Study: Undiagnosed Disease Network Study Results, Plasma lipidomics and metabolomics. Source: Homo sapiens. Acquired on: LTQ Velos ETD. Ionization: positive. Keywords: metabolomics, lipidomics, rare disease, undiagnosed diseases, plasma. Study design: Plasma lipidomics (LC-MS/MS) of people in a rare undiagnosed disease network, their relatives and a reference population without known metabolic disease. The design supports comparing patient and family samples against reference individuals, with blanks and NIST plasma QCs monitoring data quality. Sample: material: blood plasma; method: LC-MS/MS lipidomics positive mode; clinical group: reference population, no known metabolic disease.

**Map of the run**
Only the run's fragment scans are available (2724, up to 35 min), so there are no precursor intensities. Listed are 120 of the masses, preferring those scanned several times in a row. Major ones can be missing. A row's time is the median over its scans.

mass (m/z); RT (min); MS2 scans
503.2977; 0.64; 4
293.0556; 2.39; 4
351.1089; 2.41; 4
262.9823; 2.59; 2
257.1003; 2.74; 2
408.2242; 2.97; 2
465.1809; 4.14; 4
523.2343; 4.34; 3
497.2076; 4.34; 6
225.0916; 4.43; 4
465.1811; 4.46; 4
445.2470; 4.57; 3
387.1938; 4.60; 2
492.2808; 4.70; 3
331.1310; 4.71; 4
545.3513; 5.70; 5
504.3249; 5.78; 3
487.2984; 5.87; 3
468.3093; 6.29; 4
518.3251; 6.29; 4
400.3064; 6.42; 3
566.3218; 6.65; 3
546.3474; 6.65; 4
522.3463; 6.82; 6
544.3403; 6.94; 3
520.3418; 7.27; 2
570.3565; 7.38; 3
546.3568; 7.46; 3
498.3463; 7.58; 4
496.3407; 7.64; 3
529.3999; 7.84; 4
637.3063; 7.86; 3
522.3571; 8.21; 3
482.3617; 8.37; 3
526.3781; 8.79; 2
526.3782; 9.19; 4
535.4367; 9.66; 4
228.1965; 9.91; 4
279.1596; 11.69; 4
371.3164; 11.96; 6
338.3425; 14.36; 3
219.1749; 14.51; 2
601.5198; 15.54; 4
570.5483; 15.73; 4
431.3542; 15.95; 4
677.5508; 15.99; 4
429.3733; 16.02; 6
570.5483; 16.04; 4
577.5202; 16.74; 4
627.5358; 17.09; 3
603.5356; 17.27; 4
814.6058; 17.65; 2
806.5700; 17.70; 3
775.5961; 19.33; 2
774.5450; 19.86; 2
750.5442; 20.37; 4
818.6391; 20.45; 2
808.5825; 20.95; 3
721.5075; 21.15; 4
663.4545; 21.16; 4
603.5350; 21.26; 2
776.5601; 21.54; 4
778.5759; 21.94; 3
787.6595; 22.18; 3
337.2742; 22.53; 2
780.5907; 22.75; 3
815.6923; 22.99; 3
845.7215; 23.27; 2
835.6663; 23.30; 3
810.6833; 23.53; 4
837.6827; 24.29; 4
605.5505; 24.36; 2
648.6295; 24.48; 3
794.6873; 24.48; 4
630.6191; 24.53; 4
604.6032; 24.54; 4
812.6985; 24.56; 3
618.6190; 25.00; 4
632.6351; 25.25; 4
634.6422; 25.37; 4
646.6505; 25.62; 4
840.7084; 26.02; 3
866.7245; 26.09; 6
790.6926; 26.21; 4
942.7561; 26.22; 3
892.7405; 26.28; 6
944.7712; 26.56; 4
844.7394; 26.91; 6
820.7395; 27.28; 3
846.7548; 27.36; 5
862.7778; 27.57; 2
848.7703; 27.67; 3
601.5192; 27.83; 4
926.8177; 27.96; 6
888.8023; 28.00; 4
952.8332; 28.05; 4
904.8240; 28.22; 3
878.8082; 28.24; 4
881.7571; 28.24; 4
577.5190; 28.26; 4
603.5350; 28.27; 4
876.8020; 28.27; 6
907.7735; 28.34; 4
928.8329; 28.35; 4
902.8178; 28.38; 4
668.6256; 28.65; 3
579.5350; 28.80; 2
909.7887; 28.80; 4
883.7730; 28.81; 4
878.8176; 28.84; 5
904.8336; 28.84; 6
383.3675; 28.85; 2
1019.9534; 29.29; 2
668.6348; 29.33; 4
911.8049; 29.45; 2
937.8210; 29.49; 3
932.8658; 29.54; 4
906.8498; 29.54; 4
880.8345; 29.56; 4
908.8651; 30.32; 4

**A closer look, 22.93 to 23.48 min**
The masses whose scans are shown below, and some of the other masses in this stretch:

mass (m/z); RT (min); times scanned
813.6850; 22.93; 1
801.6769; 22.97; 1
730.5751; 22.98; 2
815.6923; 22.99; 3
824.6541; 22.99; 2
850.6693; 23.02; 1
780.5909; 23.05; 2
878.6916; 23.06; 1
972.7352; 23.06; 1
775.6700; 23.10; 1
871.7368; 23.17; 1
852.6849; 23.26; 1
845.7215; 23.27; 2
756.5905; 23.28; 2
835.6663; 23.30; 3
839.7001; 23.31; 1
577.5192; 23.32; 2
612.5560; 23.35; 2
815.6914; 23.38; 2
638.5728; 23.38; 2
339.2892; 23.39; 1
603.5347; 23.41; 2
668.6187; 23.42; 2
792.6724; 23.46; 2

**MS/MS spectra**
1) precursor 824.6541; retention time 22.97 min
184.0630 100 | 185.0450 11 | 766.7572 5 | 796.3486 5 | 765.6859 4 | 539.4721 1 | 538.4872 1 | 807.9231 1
Tentative composition C48H91NO7P+. A better scan would help confirm this.

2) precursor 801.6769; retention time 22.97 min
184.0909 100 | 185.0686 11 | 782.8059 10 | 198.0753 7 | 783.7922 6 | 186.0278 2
Tentative composition C46H92N2O6P+. The selected precursor is its M+2 isotope peak.

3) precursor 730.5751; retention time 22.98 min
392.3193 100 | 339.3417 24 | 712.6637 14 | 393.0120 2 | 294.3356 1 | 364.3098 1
Tentative composition C41H81NO7P+. A better scan would help confirm this.

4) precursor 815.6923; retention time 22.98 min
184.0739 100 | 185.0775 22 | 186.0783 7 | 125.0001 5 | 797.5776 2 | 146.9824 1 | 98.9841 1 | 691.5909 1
Probably SM 42:2;O2, C47H93N2O6P, as [M+H]+. The selected precursor is its M+2 isotope peak. (p = 0.83)

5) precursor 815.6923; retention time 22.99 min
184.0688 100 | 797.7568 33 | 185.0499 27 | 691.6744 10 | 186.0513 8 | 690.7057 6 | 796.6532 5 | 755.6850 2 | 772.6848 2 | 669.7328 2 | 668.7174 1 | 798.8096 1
Tentative composition C47H94N2O6P+. The selected precursor is its M+2 isotope peak.

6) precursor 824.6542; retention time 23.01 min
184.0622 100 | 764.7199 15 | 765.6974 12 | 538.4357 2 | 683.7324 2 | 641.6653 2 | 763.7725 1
Tentative composition C48H91NO7P+. A better scan would help confirm this.

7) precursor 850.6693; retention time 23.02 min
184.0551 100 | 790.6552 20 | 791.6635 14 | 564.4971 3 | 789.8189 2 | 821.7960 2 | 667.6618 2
Tentative composition C50H93NO7P+. A better scan would help confirm this. Some main peaks are unassigned, so the spectrum may be mixed.

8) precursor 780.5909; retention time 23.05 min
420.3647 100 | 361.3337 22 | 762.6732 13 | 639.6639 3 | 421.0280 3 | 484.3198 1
Likely formula C45H82NO7P ([M+H]+, ion C45H83NO7P+). (p = 0.73).
Peak assignments: 361.3337 = C24H43NO+• | 420.3647 = C30H46N+

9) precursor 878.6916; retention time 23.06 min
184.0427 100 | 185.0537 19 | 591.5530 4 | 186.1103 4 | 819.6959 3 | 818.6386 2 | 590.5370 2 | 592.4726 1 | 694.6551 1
Tentative composition C52H95NO7P+. The selected precursor is its M+2 isotope peak.

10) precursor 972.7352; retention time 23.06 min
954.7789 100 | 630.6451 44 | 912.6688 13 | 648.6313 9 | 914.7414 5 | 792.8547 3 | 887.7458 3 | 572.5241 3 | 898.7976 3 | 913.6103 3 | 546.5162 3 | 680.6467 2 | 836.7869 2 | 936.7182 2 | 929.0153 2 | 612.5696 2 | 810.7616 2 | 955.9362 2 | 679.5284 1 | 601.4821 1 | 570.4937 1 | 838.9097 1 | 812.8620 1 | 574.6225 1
Tentative composition C54H102NO13+. A better scan would help confirm this.

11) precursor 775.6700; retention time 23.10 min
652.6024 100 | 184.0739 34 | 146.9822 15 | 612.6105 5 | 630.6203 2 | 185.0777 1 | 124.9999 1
Tentative composition C44H92N2O6P+.

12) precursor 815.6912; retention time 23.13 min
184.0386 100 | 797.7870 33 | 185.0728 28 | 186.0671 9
Tentative composition C47H94N2O6P+. The selected precursor is its M+2 isotope peak.

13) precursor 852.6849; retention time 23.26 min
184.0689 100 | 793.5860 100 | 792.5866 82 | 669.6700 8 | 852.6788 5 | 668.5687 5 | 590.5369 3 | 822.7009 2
Tentative composition C50H95NO7P+. Some main peaks are unassigned, so the spectrum may be mixed.

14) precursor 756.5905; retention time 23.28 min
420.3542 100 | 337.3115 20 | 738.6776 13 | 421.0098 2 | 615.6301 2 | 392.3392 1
The ion is C43H83NO7P+. A better scan would help confirm this. (p = 0.96).
Peak assignments: 337.3115 = C22H41O2+

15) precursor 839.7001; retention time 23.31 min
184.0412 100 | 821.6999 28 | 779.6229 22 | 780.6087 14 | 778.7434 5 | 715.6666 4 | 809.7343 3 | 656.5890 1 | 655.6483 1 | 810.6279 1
The ion is C49H96N2O6P+. A better scan would help confirm this.

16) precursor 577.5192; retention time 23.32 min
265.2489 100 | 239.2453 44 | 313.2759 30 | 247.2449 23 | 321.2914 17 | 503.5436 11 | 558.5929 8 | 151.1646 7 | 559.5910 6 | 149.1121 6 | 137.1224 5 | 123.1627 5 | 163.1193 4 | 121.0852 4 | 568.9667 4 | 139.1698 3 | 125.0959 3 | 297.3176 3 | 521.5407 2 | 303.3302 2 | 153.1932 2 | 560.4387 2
Tentative composition C37H69O4+.

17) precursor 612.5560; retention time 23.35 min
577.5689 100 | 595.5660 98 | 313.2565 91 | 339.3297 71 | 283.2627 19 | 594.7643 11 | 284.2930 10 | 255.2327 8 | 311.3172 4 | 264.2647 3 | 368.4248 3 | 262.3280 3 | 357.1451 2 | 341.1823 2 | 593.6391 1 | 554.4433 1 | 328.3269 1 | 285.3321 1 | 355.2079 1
The ion is C37H74NO5+. A better scan would help confirm this. Some main peaks are unassigned, so the spectrum may be mixed.

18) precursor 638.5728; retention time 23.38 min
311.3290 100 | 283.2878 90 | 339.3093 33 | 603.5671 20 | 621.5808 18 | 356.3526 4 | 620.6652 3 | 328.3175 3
The ion is C39H76NO5+. A better scan would help confirm this.

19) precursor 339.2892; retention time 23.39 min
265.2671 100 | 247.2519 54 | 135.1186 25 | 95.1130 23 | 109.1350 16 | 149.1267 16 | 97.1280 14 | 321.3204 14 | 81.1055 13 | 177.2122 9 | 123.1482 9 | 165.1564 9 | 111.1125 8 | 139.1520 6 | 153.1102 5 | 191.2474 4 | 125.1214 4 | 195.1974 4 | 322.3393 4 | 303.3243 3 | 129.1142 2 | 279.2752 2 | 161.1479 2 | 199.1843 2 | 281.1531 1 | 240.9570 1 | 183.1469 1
The ion is C21H39O3+. A better scan would help confirm this. Some main peaks are unassigned, so the spectrum may be mixed.

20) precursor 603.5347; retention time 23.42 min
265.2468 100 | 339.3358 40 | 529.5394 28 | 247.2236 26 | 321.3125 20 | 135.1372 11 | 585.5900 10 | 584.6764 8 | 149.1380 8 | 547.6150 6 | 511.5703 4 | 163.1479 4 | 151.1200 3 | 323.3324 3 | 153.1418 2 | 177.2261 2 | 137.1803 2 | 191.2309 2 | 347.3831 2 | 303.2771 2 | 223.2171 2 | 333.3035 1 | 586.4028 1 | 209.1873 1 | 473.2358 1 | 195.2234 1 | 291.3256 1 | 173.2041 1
Tentative composition C39H71O4+.

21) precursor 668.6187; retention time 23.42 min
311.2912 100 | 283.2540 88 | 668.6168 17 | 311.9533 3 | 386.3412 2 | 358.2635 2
Tentative composition C41H82NO5+. Some main peaks are unassigned, so the spectrum may be mixed.

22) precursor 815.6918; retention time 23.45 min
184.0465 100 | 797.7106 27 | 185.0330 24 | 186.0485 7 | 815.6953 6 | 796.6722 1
Tentative composition C47H94N2O6P+. The selected precursor is its M+2 isotope peak.

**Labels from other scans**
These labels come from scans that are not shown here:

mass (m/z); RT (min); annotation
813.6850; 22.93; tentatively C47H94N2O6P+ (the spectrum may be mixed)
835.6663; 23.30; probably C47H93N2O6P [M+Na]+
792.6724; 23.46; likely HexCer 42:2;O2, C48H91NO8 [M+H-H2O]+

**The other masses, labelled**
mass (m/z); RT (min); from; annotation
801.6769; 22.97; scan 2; perhaps an isotope peak of C46H92N2O6P+
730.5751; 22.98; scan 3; tentatively C41H81NO7P+
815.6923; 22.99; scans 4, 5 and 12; perhaps an isotope peak of C47H94N2O6P+
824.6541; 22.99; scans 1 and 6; tentatively C48H91NO7P+
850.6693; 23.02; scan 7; tentatively C50H93NO7P+ (the spectrum may be mixed)
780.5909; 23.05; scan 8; probably C45H82NO7P [M+H]+
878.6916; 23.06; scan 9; perhaps an isotope peak of C52H95NO7P+
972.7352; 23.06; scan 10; tentatively C54H102NO13+
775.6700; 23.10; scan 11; tentatively C44H92N2O6P+
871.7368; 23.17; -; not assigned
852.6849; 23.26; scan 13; tentatively C50H95NO7P+ (the spectrum may be mixed)
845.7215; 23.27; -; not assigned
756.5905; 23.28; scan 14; probably C43H83NO7P+
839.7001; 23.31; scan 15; probably C49H96N2O6P+
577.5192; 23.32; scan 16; tentatively C37H69O4+
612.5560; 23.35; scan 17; probably C37H74NO5+ (the spectrum may be mixed)
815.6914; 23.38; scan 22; perhaps an isotope peak of C47H94N2O6P+
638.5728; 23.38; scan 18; probably C39H76NO5+
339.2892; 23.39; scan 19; probably C21H39O3+ (the spectrum may be mixed)
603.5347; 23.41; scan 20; tentatively C39H71O4+
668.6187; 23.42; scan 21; tentatively C41H82NO5+ (the spectrum may be mixed)